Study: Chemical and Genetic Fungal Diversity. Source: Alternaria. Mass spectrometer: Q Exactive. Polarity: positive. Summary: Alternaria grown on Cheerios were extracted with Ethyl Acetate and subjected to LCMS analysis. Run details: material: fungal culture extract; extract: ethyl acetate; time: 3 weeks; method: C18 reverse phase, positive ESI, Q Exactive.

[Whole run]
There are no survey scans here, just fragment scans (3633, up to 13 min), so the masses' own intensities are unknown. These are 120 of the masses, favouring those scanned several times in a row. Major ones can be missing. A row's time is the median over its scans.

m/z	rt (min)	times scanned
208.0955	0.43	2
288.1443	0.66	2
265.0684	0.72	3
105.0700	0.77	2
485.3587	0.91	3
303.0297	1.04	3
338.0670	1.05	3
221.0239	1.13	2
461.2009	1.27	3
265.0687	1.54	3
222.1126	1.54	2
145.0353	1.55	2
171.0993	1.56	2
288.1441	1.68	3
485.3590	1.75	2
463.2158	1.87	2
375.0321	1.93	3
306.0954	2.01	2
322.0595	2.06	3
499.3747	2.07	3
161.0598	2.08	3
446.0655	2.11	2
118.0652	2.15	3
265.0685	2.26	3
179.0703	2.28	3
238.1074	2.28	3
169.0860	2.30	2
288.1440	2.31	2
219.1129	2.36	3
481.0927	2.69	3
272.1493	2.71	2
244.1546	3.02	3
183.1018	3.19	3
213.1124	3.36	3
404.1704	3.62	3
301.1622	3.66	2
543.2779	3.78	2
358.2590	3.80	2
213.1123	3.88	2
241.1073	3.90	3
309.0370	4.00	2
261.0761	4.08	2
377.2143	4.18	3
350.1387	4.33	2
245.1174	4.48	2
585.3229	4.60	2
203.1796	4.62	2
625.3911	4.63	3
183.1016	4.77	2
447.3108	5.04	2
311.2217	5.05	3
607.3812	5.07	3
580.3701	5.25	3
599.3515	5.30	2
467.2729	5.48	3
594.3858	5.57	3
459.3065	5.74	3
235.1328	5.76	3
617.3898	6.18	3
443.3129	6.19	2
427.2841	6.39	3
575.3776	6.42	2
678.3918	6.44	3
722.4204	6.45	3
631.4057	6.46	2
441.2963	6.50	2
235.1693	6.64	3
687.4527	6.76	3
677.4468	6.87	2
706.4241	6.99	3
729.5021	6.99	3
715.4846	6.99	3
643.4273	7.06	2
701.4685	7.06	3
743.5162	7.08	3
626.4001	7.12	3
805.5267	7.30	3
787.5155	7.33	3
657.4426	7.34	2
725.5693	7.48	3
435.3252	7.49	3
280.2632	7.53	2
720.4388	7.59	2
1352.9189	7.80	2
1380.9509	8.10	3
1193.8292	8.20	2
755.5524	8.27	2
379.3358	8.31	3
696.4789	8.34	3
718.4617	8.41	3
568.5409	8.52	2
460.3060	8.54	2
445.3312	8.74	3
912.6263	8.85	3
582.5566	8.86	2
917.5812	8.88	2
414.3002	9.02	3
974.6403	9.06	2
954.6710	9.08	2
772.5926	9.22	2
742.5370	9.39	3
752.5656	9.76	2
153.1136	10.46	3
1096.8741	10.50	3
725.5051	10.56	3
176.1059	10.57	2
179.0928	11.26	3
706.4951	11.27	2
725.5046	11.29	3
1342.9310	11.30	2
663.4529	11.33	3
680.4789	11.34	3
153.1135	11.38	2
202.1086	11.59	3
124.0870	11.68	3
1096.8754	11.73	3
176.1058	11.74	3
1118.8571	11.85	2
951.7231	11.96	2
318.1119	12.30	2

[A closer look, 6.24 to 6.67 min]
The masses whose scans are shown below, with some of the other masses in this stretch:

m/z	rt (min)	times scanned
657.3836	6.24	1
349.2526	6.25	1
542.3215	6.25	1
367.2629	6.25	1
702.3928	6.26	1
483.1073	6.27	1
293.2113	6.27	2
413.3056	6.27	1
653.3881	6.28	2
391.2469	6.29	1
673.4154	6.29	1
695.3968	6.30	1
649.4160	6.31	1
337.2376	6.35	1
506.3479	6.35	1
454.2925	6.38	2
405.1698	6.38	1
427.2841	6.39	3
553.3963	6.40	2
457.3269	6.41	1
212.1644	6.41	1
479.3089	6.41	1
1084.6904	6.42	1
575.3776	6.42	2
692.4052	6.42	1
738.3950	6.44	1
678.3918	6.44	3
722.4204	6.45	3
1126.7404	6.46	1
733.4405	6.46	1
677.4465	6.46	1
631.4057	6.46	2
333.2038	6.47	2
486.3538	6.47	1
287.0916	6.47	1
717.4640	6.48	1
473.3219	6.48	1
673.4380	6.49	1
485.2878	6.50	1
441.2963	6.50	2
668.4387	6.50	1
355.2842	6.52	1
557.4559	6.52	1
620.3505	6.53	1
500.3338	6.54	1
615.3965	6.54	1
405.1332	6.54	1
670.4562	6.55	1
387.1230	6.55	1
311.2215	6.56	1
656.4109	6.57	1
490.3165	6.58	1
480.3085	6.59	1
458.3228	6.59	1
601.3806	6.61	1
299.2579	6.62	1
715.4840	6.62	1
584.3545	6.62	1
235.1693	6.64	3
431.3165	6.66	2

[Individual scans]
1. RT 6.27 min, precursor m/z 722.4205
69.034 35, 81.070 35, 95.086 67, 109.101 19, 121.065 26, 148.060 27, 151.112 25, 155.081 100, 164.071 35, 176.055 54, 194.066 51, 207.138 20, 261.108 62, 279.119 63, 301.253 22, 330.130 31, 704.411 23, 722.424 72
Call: Mass differences fit H2O to 704.411. By mass alone: 155.081 C7H11N2O2+, 151.112 C10H15O+, 121.065 C8H9O+, 109.101 C8H13+, 95.086 C7H11+, 81.070 C6H9+, 69.034 C4H5O+.

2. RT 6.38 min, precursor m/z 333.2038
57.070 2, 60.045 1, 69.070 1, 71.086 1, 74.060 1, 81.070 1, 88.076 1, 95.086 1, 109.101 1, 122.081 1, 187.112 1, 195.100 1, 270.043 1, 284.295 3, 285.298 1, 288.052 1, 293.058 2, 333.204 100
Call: Tentative composition C18H30NaO4+. A better scan would help confirm this.

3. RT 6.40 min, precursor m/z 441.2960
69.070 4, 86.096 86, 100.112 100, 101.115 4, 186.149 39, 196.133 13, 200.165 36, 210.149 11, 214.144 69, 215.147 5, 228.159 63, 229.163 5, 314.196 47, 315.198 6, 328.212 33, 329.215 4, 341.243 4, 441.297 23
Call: Likely formula C23H40N2O6 ([M+H]+, ion C23H41N2O6+).
Candidates for C23H40N2O6 [M+H]+, with the chance of each:
  CCC(C)C1C(=O)OC(C(C)C)C(=O)OC(C(C)C)C(=O)N(C)C(C(C)C)C(=O)N1C (in silico) (0.09)
  CCC(C)C1C(=O)OC(C(C)C)C(=O)N(C)C(C(C)C)C(=O)OC(C(C)C)C(=O)N1C (in silico) (0.08)
  other (0.83)
Assigned peaks:
  m/z 69.070 C5H9+
  m/z 86.096 C5H12N+
  m/z 100.112 C6H14N+
  m/z 186.149 C10H20NO2+
  m/z 196.133 C11H18NO2+
  m/z 200.165 C11H22NO2+
  m/z 210.149 C12H20NO2+
  m/z 214.144 C11H20NO3+
  m/z 228.159 C12H22NO3+
  m/z 314.196 C16H28NO5+
  m/z 328.212 C17H30NO5+
  m/z 341.243 C18H33N2O4+
  m/z 441.297 precursor

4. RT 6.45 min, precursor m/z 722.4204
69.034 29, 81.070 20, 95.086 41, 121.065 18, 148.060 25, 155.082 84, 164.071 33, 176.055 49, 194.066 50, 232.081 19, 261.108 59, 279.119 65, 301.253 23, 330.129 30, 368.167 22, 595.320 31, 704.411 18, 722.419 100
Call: Likely formula C35H61N3O11 ([M+Na]+, ion C35H61N3NaO11+). Class: Peptidomimetics. This ion alone may not settle the call.
Assigned peaks:
  m/z 69.034 C4H5O+
  m/z 81.070 C6H9+
  m/z 95.086 C7H11+
  m/z 121.065 C8H9O+
  m/z 148.060 C5H10NO4+
  m/z 155.082 C7H11N2O2+
  m/z 164.071 C9H10NO2+
  m/z 176.055 C6H10NO5+
  m/z 194.066 C6H12NO6+
  m/z 232.081 C9H14NO6+
  m/z 261.108 C10H17N2O6+
  m/z 279.119 C10H19N2O7+
  m/z 301.253 C21H33O+
  m/z 330.129 C13H20N3O7+
  m/z 595.320 C28H48N2NaO10+
  m/z 704.411 C35H59N3NaO10+ (H2O lost)
  m/z 722.419 precursor

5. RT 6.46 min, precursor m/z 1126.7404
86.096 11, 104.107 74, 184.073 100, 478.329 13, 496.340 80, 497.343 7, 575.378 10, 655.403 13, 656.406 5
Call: By mass alone: 104.107 C5H14NO+, 86.096 C5H12N+. Often a marker: 104.107 (choline); isomers are possible.

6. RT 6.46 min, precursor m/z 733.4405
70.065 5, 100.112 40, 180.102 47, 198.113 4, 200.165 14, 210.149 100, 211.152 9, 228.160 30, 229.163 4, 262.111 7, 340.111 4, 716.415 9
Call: Formula candidates: C38H61N4O10+, score 0.22. By mass alone: 100.112 C6H14N+.

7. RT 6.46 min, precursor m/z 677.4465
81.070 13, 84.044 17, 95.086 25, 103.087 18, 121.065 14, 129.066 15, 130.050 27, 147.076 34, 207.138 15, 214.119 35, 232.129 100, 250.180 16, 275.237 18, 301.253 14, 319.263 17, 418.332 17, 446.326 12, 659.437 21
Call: Formula candidates: C36H61N4O8+, score 0.09. Mass differences fit H2O to 659.437. By mass alone: 147.076 C5H11N2O3+, 130.050 C5H8NO3+, 129.066 C5H9N2O2+, 121.065 C8H9O+, 103.087 C4H11N2O+, 95.086 C7H11+, 84.044 C4H6NO+, 81.070 C6H9+. Often a marker: 84.044 (glutamate or glutamine fragment); isomers are possible.

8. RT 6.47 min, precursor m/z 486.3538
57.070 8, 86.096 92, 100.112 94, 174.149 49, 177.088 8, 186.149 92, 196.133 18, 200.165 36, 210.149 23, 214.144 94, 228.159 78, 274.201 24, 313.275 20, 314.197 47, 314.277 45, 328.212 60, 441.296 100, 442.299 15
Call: Likely formula C25H44N2O6 ([M+NH4]+, ion C25H48N3O6+).
Assigned peaks:
  m/z 57.070 C4H9+
  m/z 86.096 C5H12N+
  m/z 100.112 C6H14N+
  m/z 174.149 C9H20NO2+
  m/z 186.149 C10H20NO2+
  m/z 196.133 C11H18NO2+
  m/z 200.165 C11H22NO2+
  m/z 210.149 C12H20NO2+
  m/z 214.144 C11H20NO3+
  m/z 228.159 C12H22NO3+
  m/z 274.201 C14H28NO4+
  m/z 313.275 C22H35N+•
  m/z 314.197 C16H28NO5+
  m/z 328.212 C17H30NO5+
  m/z 441.296 C23H41N2O6+ (C2H7N lost)

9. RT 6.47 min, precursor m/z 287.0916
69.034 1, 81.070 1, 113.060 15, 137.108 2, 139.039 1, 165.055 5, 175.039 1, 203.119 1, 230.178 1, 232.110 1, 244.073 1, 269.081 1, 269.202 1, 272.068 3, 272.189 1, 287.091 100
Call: Tentative composition C16H15O5+.
Assigned peaks:
  m/z 69.034 C4H5O+
  m/z 81.070 C6H9+
  m/z 113.060 C6H9O2+
  m/z 139.039 C7H7O3+
  m/z 165.055 C9H9O3+
  m/z 175.039 C10H7O3+
  m/z 269.081 C16H13O4+ (H2O lost)
  m/z 272.068 C15H12O5+•
  m/z 287.091 precursor

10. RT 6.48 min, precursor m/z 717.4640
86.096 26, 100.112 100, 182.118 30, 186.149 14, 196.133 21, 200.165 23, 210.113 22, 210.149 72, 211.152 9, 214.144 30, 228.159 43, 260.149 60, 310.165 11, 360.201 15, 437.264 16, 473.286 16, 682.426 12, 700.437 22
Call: Appears at about the same time as scan 4, and the two masses fit one molecule, C35H61N3O11, as [M+Na]+ there and [M+NH4]+ here. The ion is then C35H65N4O11+.
Assigned peaks:
  m/z 86.096 C5H12N+
  m/z 100.112 C6H14N+
  m/z 182.118 C10H16NO2+
  m/z 186.149 C10H20NO2+
  m/z 196.133 C11H18NO2+
  m/z 200.165 C11H22NO2+
  m/z 210.113 C11H16NO3+
  m/z 210.149 C12H20NO2+
  m/z 214.144 C11H20NO3+
  m/z 228.159 C12H22NO3+
  m/z 260.149 C12H22NO5+
  m/z 310.165 C16H24NO5+
  m/z 360.201 C17H30NO7+
  m/z 437.264 C23H37N2O6+
  m/z 473.286 C23H41N2O8+
  m/z 682.426 C35H60N3O10+ (H2O + NH3 lost)
  m/z 700.437 C35H62N3O11+ (NH3 lost)

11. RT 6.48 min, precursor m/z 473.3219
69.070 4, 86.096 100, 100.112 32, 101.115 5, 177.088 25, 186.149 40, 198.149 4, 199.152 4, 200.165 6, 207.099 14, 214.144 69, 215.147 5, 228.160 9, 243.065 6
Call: Tentative composition C24H45N2O7+.
Assigned peaks:
  m/z 69.070 C5H9+
  m/z 86.096 C5H12N+
  m/z 100.112 C6H14N+
  m/z 186.149 C10H20NO2+
  m/z 198.149 C11H20NO2+
  m/z 200.165 C11H22NO2+
  m/z 214.144 C11H20NO3+
  m/z 228.160 C12H22NO3+
  m/z 243.065 C14H11O4+

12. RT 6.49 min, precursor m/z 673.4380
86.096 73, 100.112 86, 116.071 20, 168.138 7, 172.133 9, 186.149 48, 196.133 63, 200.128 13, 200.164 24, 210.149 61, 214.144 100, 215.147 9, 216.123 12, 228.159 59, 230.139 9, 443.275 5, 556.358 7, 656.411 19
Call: Likely formula C33H57N3O10 ([M+NH4]+, ion C33H61N4O10+).
Candidates for C33H57N3O10 [M+NH4]+, with the chance of each:
  Enniatin P2, CC(C)CC1C(=O)OC(C(C)C)C(=O)N(C)C(C(C)O)C(=O)OC(C(C)C)C(=O)N(C)C(C(C)C)C(=O)OC(C(C)C)C(=O)N1C (0.21)
  CCC(C)C1C(=O)OC(C(C)C)C(=O)N(C)C(C(C)CC)C(=O)OC(C(C)C)C(=O)N(C)C(CO)C(=O)OC(C(C)C)C(=O)N1C (0.14)
  other (0.65)
Assigned peaks:
  m/z 86.096 C5H12N+
  m/z 100.112 C6H14N+
  m/z 116.071 C5H10NO2+
  m/z 168.138 C10H18NO+
  m/z 172.133 C9H18NO2+
  m/z 186.149 C10H20NO2+
  m/z 196.133 C11H18NO2+
  m/z 200.128 C10H18NO3+
  m/z 200.164 C11H22NO2+
  m/z 210.149 C12H20NO2+
  m/z 214.144 C11H20NO3+
  m/z 216.123 C10H18NO4+
  m/z 228.159 C12H22NO3+
  m/z 230.139 C11H20NO4+
  m/z 443.275 C22H39N2O7+
  m/z 556.358 C28H50N3O8+
  m/z 656.411 C33H58N3O10+ (NH3 lost)

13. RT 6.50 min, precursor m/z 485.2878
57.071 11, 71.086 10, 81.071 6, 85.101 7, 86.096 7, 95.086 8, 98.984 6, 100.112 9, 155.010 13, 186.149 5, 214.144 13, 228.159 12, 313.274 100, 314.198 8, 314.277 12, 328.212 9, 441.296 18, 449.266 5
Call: Probably LPG 16:0, C22H45O9P, as [M+H]+.
Assigned peaks:
  m/z 71.086 C5H11+
  m/z 81.071 C6H9+
  m/z 85.101 C6H13+
  m/z 95.086 C7H11+
  m/z 98.984 H4O4P+
  m/z 155.010 C3H8O5P+
  m/z 313.274 C19H37O3+
  m/z 441.296 C21H46O7P+ (CO2 lost)
  m/z 449.266 C22H42O7P+ (2 H2O lost)

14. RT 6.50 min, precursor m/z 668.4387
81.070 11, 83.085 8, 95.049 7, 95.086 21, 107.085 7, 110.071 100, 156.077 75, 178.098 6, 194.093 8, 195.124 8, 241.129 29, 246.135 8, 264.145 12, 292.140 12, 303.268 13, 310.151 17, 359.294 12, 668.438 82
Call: Ion formula C37H58N5O6+; adduct and structure open.
Assigned peaks:
  m/z 81.070 C6H9+
  m/z 83.085 C6H11+
  m/z 95.049 C6H7O+
  m/z 95.086 C7H11+
  m/z 107.085 C8H11+
  m/z 110.071 C5H8N3+
  m/z 156.077 C6H10N3O2+
  m/z 178.098 C9H12N3O+
  m/z 194.093 C9H12N3O2+
  m/z 195.124 C9H15N4O+
  m/z 241.129 C10H17N4O3+
  m/z 246.135 C12H16N5O+
  m/z 264.145 C12H18N5O2+
  m/z 292.140 C13H18N5O3+
  m/z 303.268 C21H35O+
  m/z 310.151 C13H20N5O4+
  m/z 359.294 C24H39O2+
  m/z 668.438 precursor

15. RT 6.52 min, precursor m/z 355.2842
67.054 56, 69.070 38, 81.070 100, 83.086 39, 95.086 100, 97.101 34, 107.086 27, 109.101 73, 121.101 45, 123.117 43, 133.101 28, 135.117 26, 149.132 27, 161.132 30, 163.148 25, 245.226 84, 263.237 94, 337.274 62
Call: Likely formula C21H38O4 ([M+H]+, ion C21H39O4+).
Assigned peaks:
  m/z 67.054 C5H7+
  m/z 69.070 C5H9+
  m/z 81.070 C6H9+
  m/z 83.086 C6H11+
  m/z 95.086 C7H11+
  m/z 97.101 C7H13+
  m/z 107.086 C8H11+
  m/z 109.101 C8H13+
  m/z 121.101 C9H13+
  m/z 123.117 C9H15+
  m/z 133.101 C10H13+
  m/z 135.117 C10H15+
  m/z 149.132 C11H17+
  m/z 161.132 C12H17+
  m/z 163.148 C12H19+
  m/z 245.226 C18H29+
  m/z 263.237 C18H31O+ (C3H8O3 lost)
  m/z 337.274 C21H37O3+ (H2O lost)

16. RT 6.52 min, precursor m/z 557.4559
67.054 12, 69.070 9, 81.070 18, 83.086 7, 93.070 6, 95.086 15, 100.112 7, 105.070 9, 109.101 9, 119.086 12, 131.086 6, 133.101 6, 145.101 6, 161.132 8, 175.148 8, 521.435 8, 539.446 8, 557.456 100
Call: Mass differences fit H2O to 539.446, 2 H2O to 521.435. By mass alone: 161.132 C12H17+, 145.101 C11H13+, 133.101 C10H13+, 131.086 C10H11+, 119.086 C9H11+, 109.101 C8H13+, 105.070 C8H9+, 100.112 C6H14N+, 95.086 C7H11+, 93.070 C7H9+, 83.086 C6H11+, 81.070 C6H9+, 69.070 C5H9+, 67.054 C5H7+.

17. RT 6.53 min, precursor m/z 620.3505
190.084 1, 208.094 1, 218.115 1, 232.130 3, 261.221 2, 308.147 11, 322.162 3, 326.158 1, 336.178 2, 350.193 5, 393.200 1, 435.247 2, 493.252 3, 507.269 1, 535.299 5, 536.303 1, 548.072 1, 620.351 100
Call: Likely formula C30H51N3O9 ([M+Na]+, ion C30H51N3NaO9+).
Candidates for C30H51N3O9 [M+Na]+, with the chance of each:
  CCC(C)C1C(=O)OC(C(C)C)C(=O)N(C)C(C)C(=O)OC(C(C)C)C(=O)N(C)C(C)C(=O)OC(C(C)C)C(=O)N1C (in silico) (0.10)
  other (0.90)
Assigned peaks:
  m/z 190.084 C9H13NNaO2+
  m/z 208.094 C9H15NNaO3+
  m/z 261.221 C18H29O+
  m/z 308.147 C14H23NNaO5+
  m/z 326.158 C14H25NNaO6+
  m/z 336.178 C16H27NNaO5+
  m/z 393.200 C18H30N2NaO6+
  m/z 435.247 C21H36N2NaO6+
  m/z 493.252 C23H38N2NaO8+
  m/z 620.351 precursor

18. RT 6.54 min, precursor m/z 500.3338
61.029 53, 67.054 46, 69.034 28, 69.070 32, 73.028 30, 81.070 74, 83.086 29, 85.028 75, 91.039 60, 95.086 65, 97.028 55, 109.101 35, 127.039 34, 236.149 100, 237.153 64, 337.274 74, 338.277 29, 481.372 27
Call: By mass alone: 127.039 C6H7O3+, 109.101 C8H13+, 97.028 C5H5O2+, 95.086 C7H11+, 91.039 C3H7O3+, 85.028 C4H5O2+, 83.086 C6H11+, 81.070 C6H9+, 73.028 C3H5O2+, 69.070 C5H9+, 69.034 C4H5O+, 67.054 C5H7+, 61.029 C2H5O2+.

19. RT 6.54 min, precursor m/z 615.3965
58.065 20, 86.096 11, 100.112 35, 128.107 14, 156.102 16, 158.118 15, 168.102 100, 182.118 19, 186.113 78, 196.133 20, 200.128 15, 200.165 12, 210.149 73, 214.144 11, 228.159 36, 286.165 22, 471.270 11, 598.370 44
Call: Elutes with scan 17, and together they fit one molecule, C30H51N3O9, as [M+Na]+ there and [M+NH4]+ here. The ion is then C30H55N4O9+.
Assigned peaks:
  m/z 58.065 C3H8N+
  m/z 86.096 C5H12N+
  m/z 100.112 C6H14N+
  m/z 128.107 C7H14NO+
  m/z 156.102 C8H14NO2+
  m/z 158.118 C8H16NO2+
  m/z 168.102 C9H14NO2+
  m/z 182.118 C10H16NO2+
  m/z 186.113 C9H16NO3+
  m/z 196.133 C11H18NO2+
  m/z 200.128 C10H18NO3+
  m/z 200.165 C11H22NO2+
  m/z 210.149 C12H20NO2+
  m/z 214.144 C11H20NO3+
  m/z 228.159 C12H22NO3+
  m/z 286.165 C14H24NO5+
  m/z 471.270 C23H39N2O8+
  m/z 598.370 C30H52N3O9+ (NH3 lost)

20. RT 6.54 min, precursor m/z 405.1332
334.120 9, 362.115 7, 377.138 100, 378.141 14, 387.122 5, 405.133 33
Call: Tentative composition C24H21O6+.
Assigned peaks:
  m/z 377.138 C23H21O5+ (CO lost)
  m/z 387.122 C24H19O5+ (H2O lost)
  m/z 405.133 precursor

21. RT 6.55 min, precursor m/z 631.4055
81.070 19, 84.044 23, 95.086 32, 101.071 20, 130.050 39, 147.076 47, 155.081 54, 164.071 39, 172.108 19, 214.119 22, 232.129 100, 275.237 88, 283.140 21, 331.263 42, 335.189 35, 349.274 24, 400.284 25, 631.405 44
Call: Likely formula C34H54N4O7 ([M+H]+, ion C34H55N4O7+).
Candidates for C34H54N4O7 [M+H]+, with the chance of each:
  C=C1NC(=O)C(C)C(CCC(C)C(=O)C=CC(C)=CCCC(C)CCCC)OC(=O)C(CCC(N)=O)NC(=O)C(C)CNC1=O (in silico) (0.13)
  other (0.87)
Assigned peaks:
  m/z 81.070 C6H9+
  m/z 84.044 C4H6NO+
  m/z 95.086 C7H11+
  m/z 101.071 C4H9N2O+
  m/z 130.050 C5H8NO3+
  m/z 147.076 C5H11N2O3+
  m/z 155.081 C7H11N2O2+
  m/z 164.071 C9H10NO2+
  m/z 172.108 C7H14N3O2+
  m/z 214.119 C9H16N3O3+
  m/z 232.129 C9H18N3O4+
  m/z 275.237 C19H31O+
  m/z 283.140 C12H19N4O4+
  m/z 331.263 C22H35O2+
  m/z 335.189 C22H25NO2+•
  m/z 349.274 C22H37O3+
  m/z 400.284 C25H38NO3+
  m/z 631.405 precursor

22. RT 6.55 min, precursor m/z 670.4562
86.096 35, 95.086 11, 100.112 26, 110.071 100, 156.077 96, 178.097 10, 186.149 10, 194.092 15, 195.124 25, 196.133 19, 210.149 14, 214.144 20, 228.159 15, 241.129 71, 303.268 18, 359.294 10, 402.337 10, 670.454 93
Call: By mass alone: 156.077 C6H10N3O2+, 110.071 C5H8N3+, 100.112 C6H14N+, 95.086 C7H11+, 86.096 C5H12N+. Often a marker: 110.071 (histidine immonium); isomers are possible.

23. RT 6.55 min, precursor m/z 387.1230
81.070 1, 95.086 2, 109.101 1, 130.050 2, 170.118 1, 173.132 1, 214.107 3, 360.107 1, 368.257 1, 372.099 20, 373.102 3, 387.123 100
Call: By mass alone: 170.118 C9H16NO2+, 130.050 C5H8NO3+, 95.086 C7H11+, 81.070 C6H9+.

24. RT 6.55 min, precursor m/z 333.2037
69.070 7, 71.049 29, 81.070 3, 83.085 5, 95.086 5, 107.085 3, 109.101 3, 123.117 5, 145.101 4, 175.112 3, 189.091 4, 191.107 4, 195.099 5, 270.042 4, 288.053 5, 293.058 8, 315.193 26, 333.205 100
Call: Tentative composition C18H30NaO4+.
Assigned peaks:
  m/z 69.070 C5H9+
  m/z 71.049 C4H7O+
  m/z 81.070 C6H9+
  m/z 83.085 C6H11+
  m/z 95.086 C7H11+
  m/z 107.085 C8H11+
  m/z 109.101 C8H13+
  m/z 123.117 C9H15+
  m/z 145.101 C11H13+
  m/z 175.112 C12H15O+
  m/z 191.107 C12H15O2+
  m/z 195.099 C9H16NaO3+
  m/z 315.193 C18H28NaO3+ (H2O lost)
  m/z 333.205 precursor

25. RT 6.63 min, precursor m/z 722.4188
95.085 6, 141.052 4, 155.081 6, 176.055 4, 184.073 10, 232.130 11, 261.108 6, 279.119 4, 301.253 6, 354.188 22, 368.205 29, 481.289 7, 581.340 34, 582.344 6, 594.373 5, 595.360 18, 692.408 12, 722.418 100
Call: Mass differences fit CH2O to 692.408. By mass alone: 155.081 C7H11N2O2+, 95.085 C7H11+.

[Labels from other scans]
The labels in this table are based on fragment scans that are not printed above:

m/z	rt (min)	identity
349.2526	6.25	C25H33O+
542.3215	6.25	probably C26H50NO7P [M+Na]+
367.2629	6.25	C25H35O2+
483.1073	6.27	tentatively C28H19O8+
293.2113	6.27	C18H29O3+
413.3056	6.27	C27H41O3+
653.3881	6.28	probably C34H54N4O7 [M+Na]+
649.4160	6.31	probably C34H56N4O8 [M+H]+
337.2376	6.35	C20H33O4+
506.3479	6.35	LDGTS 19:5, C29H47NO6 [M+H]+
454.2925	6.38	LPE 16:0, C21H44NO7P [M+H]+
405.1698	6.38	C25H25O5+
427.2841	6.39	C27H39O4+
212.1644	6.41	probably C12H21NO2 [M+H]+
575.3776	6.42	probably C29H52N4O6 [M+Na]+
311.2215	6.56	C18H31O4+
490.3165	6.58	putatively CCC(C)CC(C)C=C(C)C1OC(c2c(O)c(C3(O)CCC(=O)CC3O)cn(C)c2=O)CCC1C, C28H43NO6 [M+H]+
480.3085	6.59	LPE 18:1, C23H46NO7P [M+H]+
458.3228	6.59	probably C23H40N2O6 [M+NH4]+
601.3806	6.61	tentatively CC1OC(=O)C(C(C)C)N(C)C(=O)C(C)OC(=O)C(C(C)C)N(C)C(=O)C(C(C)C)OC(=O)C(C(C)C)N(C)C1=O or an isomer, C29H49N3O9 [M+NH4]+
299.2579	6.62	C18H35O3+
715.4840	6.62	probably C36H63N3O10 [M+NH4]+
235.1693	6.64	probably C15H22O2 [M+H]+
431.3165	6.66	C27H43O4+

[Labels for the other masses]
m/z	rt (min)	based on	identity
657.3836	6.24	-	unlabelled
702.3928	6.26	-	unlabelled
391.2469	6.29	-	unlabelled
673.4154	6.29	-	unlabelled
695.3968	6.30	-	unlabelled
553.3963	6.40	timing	probably [M+H]+ of the molecule that gives 575.3776 (C29H52N4O6)
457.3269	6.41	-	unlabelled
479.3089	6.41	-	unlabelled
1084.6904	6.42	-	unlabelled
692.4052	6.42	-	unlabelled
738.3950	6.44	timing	probably [M+K]+ of the molecule that gives 717.4640 (C35H61N3O11)
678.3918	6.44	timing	probably [M+Na]+ of the molecule that gives 673.4380 (C33H57N3O10)
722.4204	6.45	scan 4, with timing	probably [M+Na]+ of the molecule that gives 717.4640 (C35H61N3O11)
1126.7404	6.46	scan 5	unlabelled
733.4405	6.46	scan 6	unlabelled
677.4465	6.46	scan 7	unlabelled
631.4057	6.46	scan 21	probably C34H54N4O7 [M+H]+
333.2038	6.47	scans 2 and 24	tentatively C18H30NaO4+
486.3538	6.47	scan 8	probably C25H44N2O6 [M+NH4]+
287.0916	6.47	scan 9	tentatively C16H15O5+
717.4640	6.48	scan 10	probably C35H61N3O11 [M+NH4]+
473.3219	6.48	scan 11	tentatively C24H45N2O7+
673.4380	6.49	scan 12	probably C33H57N3O10 [M+NH4]+
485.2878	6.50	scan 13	likely LPG 16:0, C22H45O9P [M+H]+
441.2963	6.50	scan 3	probably C23H40N2O6 [M+H]+
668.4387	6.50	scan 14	C37H58N5O6+
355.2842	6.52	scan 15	probably C21H38O4 [M+H]+
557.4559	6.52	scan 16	unlabelled
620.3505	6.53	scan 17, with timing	probably [M+Na]+ of the molecule that gives 615.3965 (C30H51N3O9)
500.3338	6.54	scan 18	unlabelled
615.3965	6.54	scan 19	probably C30H51N3O9 [M+NH4]+
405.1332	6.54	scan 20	tentatively C24H21O6+
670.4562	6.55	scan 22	unlabelled
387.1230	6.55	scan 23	unlabelled
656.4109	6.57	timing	probably [M+H]+ of the molecule that gives 673.4380 (C33H57N3O10)
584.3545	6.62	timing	probably [M+H]+ of the molecule that gives 601.3806 (C29H49N3O9)

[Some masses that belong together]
- At 6.42 min, 2 masses probably come from one molecule, C29H52N4O6: 575.3776 [M+Na]+ and 553.3963 [M+H]+.
- At 6.48 min, 3 masses probably come from one molecule, C35H61N3O11: 717.4640 [M+NH4]+, 722.4204 [M+Na]+ and 738.3950 [M+K]+.
- At 6.49 min, 3 masses probably come from one molecule, C33H57N3O10: 673.4380 [M+NH4]+, 656.4109 [M+H]+ and 678.3918 [M+Na]+.
- At 6.54 min, 2 masses probably come from one molecule, C30H51N3O9: 615.3965 [M+NH4]+ and 620.3505 [M+Na]+.
- At 6.61 min, 2 masses probably come from one molecule, tentatively CC1OC(=O)C(C(C)C)N(C)C(=O)C(C)OC(=O)C(C(C)C)N(C)C(=O)C(C(C)C)OC(=O)C(C(C)C)N(C)C1=O or an isomer (C29H49N3O9): 601.3806 [M+NH4]+ and 584.3545 [M+H]+.